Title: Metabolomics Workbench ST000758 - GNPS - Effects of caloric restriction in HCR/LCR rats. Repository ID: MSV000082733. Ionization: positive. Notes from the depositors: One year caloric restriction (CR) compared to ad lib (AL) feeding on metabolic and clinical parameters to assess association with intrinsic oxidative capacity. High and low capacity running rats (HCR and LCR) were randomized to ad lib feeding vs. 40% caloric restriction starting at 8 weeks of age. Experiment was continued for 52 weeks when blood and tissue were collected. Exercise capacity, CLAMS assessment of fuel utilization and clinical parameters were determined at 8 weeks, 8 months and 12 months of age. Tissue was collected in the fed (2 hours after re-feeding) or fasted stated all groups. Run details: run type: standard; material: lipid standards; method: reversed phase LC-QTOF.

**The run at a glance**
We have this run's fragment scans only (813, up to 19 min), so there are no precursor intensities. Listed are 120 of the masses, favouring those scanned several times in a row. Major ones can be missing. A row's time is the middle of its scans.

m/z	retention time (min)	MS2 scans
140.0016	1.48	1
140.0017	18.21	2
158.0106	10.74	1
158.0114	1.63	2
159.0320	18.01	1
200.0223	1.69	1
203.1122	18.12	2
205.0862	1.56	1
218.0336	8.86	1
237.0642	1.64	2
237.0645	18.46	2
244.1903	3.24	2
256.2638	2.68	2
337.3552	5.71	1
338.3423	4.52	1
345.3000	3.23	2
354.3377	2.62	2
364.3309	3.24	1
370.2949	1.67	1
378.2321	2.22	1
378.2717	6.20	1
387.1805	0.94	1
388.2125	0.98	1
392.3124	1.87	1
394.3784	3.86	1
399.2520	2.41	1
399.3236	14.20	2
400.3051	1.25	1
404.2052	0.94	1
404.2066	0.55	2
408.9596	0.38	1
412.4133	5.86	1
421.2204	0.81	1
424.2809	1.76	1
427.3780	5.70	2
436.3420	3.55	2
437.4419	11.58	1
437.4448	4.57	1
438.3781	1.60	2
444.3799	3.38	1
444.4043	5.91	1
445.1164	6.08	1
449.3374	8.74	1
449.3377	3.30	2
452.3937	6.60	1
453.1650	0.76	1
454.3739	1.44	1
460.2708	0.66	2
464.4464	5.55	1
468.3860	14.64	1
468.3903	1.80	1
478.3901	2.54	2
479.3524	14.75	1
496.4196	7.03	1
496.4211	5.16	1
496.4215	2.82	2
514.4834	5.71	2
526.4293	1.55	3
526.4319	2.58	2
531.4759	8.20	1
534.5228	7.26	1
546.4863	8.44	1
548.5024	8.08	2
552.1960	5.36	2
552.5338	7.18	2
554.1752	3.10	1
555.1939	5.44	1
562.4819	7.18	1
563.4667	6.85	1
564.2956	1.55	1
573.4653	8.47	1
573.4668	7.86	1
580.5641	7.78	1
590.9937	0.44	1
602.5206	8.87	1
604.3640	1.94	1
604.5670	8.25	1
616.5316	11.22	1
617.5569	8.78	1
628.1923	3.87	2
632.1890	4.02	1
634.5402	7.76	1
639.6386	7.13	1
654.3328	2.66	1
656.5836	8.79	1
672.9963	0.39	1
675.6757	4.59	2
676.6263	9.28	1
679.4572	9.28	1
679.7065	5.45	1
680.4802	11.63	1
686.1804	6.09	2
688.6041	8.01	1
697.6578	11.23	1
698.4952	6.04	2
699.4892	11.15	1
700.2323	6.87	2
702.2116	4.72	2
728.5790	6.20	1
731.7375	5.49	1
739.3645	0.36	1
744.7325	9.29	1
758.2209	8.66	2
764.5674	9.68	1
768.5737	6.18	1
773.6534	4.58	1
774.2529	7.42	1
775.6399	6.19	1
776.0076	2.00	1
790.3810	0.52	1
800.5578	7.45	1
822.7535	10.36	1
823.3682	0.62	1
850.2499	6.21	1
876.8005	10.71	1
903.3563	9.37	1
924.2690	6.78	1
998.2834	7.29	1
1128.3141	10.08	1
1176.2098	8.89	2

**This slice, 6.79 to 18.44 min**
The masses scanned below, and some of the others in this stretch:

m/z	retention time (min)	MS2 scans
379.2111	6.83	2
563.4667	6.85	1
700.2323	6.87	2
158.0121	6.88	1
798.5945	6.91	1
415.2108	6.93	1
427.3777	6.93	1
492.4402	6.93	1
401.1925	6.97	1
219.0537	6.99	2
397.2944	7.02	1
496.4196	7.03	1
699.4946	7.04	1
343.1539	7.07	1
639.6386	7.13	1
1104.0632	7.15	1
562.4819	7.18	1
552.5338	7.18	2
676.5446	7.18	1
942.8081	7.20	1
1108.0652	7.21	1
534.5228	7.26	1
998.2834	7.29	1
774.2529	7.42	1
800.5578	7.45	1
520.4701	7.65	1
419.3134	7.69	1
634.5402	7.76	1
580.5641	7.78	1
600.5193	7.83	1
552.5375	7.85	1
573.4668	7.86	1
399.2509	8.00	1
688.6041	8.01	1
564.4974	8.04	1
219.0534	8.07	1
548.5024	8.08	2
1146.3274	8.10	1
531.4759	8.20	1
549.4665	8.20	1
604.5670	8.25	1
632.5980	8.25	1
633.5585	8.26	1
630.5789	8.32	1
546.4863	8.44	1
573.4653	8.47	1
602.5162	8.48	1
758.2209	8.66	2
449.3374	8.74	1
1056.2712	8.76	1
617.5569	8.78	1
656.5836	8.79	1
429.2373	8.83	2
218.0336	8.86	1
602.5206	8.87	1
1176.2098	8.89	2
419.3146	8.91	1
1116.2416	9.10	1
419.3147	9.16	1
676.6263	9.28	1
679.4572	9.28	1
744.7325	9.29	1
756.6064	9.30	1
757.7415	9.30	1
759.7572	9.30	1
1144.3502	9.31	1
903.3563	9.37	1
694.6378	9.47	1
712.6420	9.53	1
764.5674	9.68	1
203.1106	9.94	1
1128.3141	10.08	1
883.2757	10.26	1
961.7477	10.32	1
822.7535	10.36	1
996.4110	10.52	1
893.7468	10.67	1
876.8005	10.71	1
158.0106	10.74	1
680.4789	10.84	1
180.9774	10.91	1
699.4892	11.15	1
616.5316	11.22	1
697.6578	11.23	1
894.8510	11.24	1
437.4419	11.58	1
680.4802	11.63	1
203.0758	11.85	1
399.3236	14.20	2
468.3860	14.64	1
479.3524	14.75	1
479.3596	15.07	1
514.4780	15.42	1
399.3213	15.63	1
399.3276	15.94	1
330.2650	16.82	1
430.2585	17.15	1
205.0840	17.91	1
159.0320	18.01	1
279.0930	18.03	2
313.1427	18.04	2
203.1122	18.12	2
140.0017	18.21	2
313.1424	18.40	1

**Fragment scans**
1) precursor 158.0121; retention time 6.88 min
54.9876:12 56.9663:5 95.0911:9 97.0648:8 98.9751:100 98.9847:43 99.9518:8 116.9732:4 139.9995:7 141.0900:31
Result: Reads as inorganic or metal-containing ion. Estimated probability 0.80.

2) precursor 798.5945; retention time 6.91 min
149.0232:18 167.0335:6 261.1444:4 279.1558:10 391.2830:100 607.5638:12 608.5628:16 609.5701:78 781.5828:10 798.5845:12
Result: C45H85NO8P+; most likely C45H84NO8P as [M+H]+. No structure assigned. A better scan would help confirm this. Estimated probability 0.71.
Fragment ions:
m/z 149.0232 C8H5O3+
m/z 167.0335 C8H7O4+
m/z 391.2830 C24H39O4+
m/z 607.5638 C39H75O4+ (C6H10NO4P lost)
m/z 608.5628 C38H74NO4+ (C7H11O4P lost)

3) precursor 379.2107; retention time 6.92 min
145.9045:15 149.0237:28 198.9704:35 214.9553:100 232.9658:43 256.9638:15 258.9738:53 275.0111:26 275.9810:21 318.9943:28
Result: Tentative composition C21H31O6+. This ion alone may not settle the call. Much of the strong signal is not assigned to this ion.

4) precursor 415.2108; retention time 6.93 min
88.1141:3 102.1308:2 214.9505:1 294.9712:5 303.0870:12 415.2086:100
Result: Tentative composition C24H31O6+. Estimated probability 0.52.
Fragment ions:
m/z 303.0870 C16H15O6+ (C8H16 lost)
m/z 415.2086 C24H31O6+ precursor

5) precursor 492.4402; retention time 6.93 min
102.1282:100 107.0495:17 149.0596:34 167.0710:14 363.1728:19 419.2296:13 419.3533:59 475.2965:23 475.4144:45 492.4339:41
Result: Tentative composition C31H58NO3+. Estimated probability 0.59.
Fragment ions:
m/z 107.0495 C7H7O+
m/z 149.0596 C9H9O2+
m/z 167.0710 C9H11O3+
m/z 419.3533 C27H47O3+ (C4H11N lost)
m/z 475.4144 C31H55O3+ (NH3 lost)

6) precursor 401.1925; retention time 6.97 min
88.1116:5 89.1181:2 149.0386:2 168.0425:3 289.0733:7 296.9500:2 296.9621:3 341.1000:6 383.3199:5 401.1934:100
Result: C21H30NaO6+; most likely C21H30O6 as [M+Na]+. No structure assigned.

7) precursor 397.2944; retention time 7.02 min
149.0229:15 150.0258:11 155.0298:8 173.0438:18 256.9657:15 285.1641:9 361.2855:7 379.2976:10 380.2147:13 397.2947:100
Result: No formula scored well. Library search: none.

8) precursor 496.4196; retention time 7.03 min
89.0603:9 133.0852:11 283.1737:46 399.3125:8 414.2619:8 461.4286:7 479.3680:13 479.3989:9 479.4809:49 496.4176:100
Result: C26H58NO7+; most likely C26H54O7 as [M+NH4]+. No structure assigned.

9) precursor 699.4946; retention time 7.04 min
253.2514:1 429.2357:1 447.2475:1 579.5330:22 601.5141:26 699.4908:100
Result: Probably PA 34:0, C37H73O8P, as [M+Na]+. This ion alone may not settle the call. Estimated probability 0.72.
Fragment ions:
m/z 429.2357 C20H39NaO6P+
m/z 447.2475 C20H41NaO7P+
m/z 579.5330 C35H72NaO4+ (C2HO4P lost)
m/z 601.5141 C37H70NaO4+ (H3PO4 lost)
m/z 699.4908 C37H73NaO8P+ precursor

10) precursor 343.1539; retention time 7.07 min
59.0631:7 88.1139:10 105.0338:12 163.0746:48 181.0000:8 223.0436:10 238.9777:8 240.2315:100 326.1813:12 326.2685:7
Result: Tentative composition C20H23O5+.

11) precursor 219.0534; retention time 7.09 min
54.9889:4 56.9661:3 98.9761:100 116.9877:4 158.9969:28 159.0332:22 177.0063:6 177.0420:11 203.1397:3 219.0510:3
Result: Reads as metal adduct ion. Estimated probability 0.60.

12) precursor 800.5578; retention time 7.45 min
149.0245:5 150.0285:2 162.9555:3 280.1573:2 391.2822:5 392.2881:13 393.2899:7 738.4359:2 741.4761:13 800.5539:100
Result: Probably PE O-40:6, C45H80NO7P, as [M+Na]+. This ion alone may not settle the call. Estimated probability 0.84.
Fragment ions:
m/z 149.0245 C8H5O3+
m/z 800.5539 C45H80NNaO7P+ precursor

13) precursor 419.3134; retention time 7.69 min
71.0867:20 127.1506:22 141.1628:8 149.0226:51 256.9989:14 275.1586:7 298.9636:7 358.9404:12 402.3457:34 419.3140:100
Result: Composition C26H43O4+; not identified further. A better scan would help confirm this.

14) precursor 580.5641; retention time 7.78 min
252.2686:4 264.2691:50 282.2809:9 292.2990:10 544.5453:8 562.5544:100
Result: Fragments are those of a ceramide. Mass fits Cer 18:1;O2/19:0, C37H73NO3, as [M+H]+.
Fragment ions:
m/z 252.2686 C17H34N+
m/z 264.2691 C18H34N+
m/z 282.2809 C18H36NO+
m/z 292.2990 C20H38N+
m/z 544.5453 C37H70NO+ (2 H2O lost)
m/z 562.5544 C37H72NO2+ (H2O lost)

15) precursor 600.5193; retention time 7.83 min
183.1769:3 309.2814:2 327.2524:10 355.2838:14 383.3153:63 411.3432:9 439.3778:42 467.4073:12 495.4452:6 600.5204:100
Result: triacylglycerol; TG 32:0; C35H66O6; [M+NH4]+.
Fragment ions:
m/z 327.2524 C19H35O4+
m/z 355.2838 C21H39O4+
m/z 383.3153 C23H43O4+
m/z 439.3778 C27H51O4+ (C8H19NO2 lost)
m/z 467.4073 C29H55O4+ (C6H15NO2 lost)
m/z 600.5204 C35H70NO6+ precursor

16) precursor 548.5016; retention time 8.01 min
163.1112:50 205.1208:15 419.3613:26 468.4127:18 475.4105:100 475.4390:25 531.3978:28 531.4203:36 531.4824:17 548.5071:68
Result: Composition C35H66NO3+; not identified further. A better scan would help confirm this.

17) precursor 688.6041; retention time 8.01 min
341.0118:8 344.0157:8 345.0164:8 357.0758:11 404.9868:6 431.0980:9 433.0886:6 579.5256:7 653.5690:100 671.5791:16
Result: Tentative composition C47H78NO2+. Estimated probability 0.60.
Fragment ions:
m/z 653.5690 C47H73O+ (H2O + NH3 lost)
m/z 671.5791 C47H75O2+ (NH3 lost)
Chance of each structure for C47H74O2 [M+NH4]+:
CCC=CCC=CCC=CCC=CCCCCCC(=O)OC1CCC2(C)C(=CCC3C2CCC2(C)C(C(C)C=CC(C)C(C)C)CCC32)C1 0.13
other 0.87

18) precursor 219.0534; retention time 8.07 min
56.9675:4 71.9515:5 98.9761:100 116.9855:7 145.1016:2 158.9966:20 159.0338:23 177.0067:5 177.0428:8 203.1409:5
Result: Reads as metal adduct ion. Estimated probability 0.60.

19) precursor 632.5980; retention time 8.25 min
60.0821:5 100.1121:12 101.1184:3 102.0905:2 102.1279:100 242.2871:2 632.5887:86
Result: Formula candidates: C41H78NO3+, score 0.81. Under C41H78NO3+: fragment formulas: 102.1279 C6H16N+, 100.1121 C6H14N+. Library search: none.

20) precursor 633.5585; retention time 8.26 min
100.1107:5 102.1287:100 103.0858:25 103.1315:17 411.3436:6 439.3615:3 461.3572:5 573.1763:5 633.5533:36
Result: Tentative composition C42H74NaO2+. This ion alone may not settle the call.

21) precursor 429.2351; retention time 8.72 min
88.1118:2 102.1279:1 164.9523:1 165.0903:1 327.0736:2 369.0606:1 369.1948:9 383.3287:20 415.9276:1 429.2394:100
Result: Fragments with one fitting formula: 102.1279 C6H16N+, 88.1118 C5H14N+. No formula scored well. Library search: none.

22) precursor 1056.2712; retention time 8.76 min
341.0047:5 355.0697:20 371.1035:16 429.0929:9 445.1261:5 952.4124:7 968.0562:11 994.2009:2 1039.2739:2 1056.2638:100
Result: Reads as siloxane background ion. A better scan would help confirm this. Estimated probability 0.93.

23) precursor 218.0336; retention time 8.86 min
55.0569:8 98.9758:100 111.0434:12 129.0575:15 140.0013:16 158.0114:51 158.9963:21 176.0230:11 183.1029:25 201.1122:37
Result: Probably not a sample metabolite as such: calcium adduct ion, CaC6H12NO5+. Estimated probability 0.62.

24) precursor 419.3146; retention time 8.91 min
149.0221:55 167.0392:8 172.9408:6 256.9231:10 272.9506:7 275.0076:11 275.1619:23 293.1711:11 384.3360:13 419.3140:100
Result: Composition C26H43O4+; not identified further. A better scan would help confirm this.

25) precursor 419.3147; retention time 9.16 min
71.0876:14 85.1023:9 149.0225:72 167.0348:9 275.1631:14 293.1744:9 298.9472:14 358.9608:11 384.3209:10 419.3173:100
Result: Composition C26H43O4+; not identified further. Estimated probability 0.99. Likely class: Benzene and substituted derivatives.
Fragment ions:
m/z 85.1023 C6H13+
m/z 149.0225 C8H5O3+
m/z 167.0348 C8H7O4+
m/z 275.1631 C17H23O3+ (C9H20O lost)
m/z 293.1744 C17H25O4+ (C9H18 lost)
m/z 419.3173 C26H43O4+ precursor

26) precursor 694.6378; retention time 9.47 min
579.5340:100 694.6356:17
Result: Tentative composition C43H84NO5+. Estimated probability 0.70.
Fragment ions:
m/z 579.5340 C37H71O4+ (C6H13NO lost)
m/z 694.6356 C43H84NO5+ precursor

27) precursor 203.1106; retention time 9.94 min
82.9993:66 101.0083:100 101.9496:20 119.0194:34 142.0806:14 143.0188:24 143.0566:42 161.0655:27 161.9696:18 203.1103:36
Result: No formula scored well. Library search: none.

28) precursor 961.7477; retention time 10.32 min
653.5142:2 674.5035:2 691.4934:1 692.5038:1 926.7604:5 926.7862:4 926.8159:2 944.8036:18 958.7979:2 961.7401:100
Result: Tentative composition C59H102NaO8+. This ion alone may not settle the call.

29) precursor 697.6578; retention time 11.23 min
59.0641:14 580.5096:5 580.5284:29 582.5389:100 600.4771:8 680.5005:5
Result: Reads as inorganic or metal-containing ion. Estimated probability 0.80.

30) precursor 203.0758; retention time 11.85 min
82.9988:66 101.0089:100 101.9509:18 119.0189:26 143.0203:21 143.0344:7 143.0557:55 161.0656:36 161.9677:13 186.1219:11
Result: Mass differences fit C2H2O to 161.0656, C2H4O2 to 143.0557. No formula scored well. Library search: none.

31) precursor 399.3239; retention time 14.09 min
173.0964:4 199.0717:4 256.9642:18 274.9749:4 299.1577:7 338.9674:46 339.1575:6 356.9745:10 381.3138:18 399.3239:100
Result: Mass differences fit H2O to 381.3138. No formula scored well. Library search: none.

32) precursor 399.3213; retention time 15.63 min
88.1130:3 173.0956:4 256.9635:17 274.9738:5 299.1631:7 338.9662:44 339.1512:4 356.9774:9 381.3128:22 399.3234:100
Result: Mass differences fit H2O to 381.3128. Fragments with one fitting formula: 88.1130 C5H14N+. No formula scored well. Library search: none.

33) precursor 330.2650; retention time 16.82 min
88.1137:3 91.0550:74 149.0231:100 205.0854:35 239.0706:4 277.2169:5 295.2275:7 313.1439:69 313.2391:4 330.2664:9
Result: Composition C18H36NO4+; not identified further.

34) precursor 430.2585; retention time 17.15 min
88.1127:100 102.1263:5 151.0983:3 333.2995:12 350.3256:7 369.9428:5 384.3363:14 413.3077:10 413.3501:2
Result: Fragments with one fitting formula: 88.1127 C5H14N+. Formula candidates: C25H36NO5+, score 0.14. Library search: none.

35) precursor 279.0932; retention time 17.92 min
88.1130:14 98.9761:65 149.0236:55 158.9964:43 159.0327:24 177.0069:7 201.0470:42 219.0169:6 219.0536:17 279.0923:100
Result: Composition C18H16OP+; not identified further. Much of the strong signal is not assigned to this ion.

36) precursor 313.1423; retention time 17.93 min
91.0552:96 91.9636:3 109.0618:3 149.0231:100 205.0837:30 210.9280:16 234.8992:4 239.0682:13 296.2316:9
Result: [M+H]+ of C19H20O4; probably Benzyl butyl phthalate, CCCCOC(=O)c1ccccc1C(=O)OCc1ccccc1 or a near isomer. A better scan would help confirm this. Estimated probability 0.83.
Fragment ions:
m/z 91.0552 C7H7+
m/z 149.0231 C8H5O3+ (C11H16O lost)

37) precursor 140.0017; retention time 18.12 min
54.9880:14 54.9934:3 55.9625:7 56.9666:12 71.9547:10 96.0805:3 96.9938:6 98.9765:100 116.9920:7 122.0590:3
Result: Reads as inorganic or metal-containing ion. Estimated probability 0.80.

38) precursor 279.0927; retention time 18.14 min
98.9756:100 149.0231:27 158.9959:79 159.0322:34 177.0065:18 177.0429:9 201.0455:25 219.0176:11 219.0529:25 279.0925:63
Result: Composition C18H16OP+; not identified further. Much of the strong signal is not assigned to this ion.

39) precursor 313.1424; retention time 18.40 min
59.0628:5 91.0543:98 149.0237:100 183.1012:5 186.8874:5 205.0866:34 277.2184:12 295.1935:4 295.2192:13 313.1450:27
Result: [M+H]+ of C19H20O4; probably Benzyl butyl phthalate, CCCCOC(=O)c1ccccc1C(=O)OCc1ccccc1 or a near isomer. Estimated probability 0.79.
Fragment ions:
m/z 91.0543 C7H7+
m/z 149.0237 C8H5O3+ (C11H16O lost)
m/z 183.1012 C10H15O3+ (C9H6O lost)
m/z 205.0866 C12H13O3+ (C7H8O lost)
m/z 313.1450 C19H21O4+ precursor
Chance of each structure for C19H20O4 [M+H]+:
Benzyl butyl phthalate, CCCCOC(=O)c1ccccc1C(=O)OCc1ccccc1 0.44
other 0.56

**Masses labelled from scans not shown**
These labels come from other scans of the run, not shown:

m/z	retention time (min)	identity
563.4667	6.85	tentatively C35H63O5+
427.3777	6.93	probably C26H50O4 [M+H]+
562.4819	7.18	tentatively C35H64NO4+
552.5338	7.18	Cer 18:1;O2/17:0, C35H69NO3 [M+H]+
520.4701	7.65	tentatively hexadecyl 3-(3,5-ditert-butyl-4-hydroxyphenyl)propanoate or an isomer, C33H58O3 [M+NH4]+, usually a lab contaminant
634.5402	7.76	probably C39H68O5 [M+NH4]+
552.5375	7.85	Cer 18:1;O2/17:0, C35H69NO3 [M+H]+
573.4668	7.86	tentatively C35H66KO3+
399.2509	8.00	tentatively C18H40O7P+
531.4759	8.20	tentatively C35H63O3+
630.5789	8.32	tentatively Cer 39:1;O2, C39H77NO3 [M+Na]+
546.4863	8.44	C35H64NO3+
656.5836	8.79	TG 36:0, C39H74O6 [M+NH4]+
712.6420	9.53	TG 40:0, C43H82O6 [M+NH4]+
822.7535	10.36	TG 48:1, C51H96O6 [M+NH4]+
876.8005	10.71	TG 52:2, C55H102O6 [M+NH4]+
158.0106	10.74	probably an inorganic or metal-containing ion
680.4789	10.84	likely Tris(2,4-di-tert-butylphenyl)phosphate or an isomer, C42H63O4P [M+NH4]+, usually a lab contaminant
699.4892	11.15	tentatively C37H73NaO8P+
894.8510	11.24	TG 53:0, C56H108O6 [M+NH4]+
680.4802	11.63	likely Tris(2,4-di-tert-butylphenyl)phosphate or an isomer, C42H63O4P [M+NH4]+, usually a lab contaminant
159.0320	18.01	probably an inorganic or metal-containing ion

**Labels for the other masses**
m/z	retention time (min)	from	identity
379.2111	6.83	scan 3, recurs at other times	tentatively C21H31O6+ (the spectrum may be mixed) (perhaps background, or a peak's tail)
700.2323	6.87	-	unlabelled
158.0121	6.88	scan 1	probably an inorganic or metal-containing ion
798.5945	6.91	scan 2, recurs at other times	probably C45H84NO8P [M+H]+ (perhaps background, or a peak's tail)
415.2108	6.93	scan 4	tentatively C24H31O6+
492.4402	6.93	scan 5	tentatively C31H58NO3+
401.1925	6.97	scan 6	probably C21H30O6 [M+Na]+
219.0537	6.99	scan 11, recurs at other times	probably a metal adduct ion (perhaps background, or a peak's tail)
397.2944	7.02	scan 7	unlabelled
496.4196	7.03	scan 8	probably C26H54O7 [M+NH4]+
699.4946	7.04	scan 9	likely PA 34:0, C37H73O8P [M+Na]+
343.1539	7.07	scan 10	tentatively C20H23O5+
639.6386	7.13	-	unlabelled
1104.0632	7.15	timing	probably [2M+H]+ of the molecule that gives 552.5338 (Cer 18:1;O2/17:0)
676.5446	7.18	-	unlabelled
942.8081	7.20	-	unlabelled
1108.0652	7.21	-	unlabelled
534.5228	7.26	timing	probably [M+H-H2O]+ of the molecule that gives 552.5338 (Cer 18:1;O2/17:0)
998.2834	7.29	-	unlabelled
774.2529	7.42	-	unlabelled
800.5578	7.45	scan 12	likely PE O-40:6, C45H80NO7P [M+Na]+
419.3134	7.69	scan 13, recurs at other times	probably C26H43O4+ (perhaps background, or a peak's tail)
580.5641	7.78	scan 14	Cer 18:1;O2/19:0, C37H73NO3 [M+H]+
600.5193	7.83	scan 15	TG 32:0, C35H66O6 [M+NH4]+
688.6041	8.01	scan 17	tentatively C47H78NO2+
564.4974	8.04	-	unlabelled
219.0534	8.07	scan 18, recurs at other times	probably a metal adduct ion (perhaps background, or a peak's tail)
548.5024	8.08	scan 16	probably C35H66NO3+
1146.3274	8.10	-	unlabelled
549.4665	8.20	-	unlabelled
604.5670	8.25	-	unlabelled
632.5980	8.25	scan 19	unlabelled
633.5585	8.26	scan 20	tentatively C42H74NaO2+
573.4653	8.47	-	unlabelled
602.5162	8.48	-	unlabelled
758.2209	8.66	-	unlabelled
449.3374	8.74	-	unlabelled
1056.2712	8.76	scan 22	probably a siloxane background ion
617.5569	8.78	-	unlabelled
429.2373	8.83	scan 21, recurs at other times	unlabelled (perhaps background, or a peak's tail)
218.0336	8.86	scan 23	probably a calcium adduct ion
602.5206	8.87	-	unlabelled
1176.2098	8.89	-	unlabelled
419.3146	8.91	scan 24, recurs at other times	probably C26H43O4+ (perhaps background, or a peak's tail)
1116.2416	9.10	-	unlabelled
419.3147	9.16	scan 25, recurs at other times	C26H43O4+ (perhaps background, or a peak's tail)
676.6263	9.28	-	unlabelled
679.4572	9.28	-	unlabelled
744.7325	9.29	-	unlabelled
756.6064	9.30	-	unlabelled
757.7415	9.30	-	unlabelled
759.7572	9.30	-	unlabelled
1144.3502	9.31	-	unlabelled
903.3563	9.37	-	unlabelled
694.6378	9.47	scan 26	tentatively C43H84NO5+
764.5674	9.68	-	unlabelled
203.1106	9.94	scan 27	unlabelled
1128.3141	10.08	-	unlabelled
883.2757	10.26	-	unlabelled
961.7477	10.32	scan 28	tentatively C59H102NaO8+
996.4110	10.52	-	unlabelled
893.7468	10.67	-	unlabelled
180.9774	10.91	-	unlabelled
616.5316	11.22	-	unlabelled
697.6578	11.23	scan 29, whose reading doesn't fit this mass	unlabelled
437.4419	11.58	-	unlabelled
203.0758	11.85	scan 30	unlabelled
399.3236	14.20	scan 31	unlabelled
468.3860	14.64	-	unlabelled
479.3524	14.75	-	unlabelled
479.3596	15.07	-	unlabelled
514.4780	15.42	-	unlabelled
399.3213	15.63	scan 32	unlabelled
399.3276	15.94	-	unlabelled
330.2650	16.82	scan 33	probably C18H36NO4+
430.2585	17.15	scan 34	unlabelled
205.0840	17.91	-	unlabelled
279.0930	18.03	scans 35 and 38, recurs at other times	probably C18H16OP+ (the spectrum may be mixed) (perhaps background, or a peak's tail)
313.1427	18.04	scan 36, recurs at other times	likely Benzyl butyl phthalate or an isomer, C19H20O4 [M+H]+, usually a lab contaminant (perhaps background, or a peak's tail)
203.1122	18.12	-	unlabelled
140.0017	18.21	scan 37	probably an inorganic or metal-containing ion
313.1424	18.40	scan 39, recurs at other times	likely Benzyl butyl phthalate or an isomer, C19H20O4 [M+H]+, usually a lab contaminant (perhaps background, or a peak's tail)

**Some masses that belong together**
- At 7.18 min, 3 masses probably come from one molecule, Cer 18:1;O2/17:0 (C35H69NO3): 552.5338 [M+H]+, 534.5228 [M+H-H2O]+ and 1104.0632 [2M+H]+.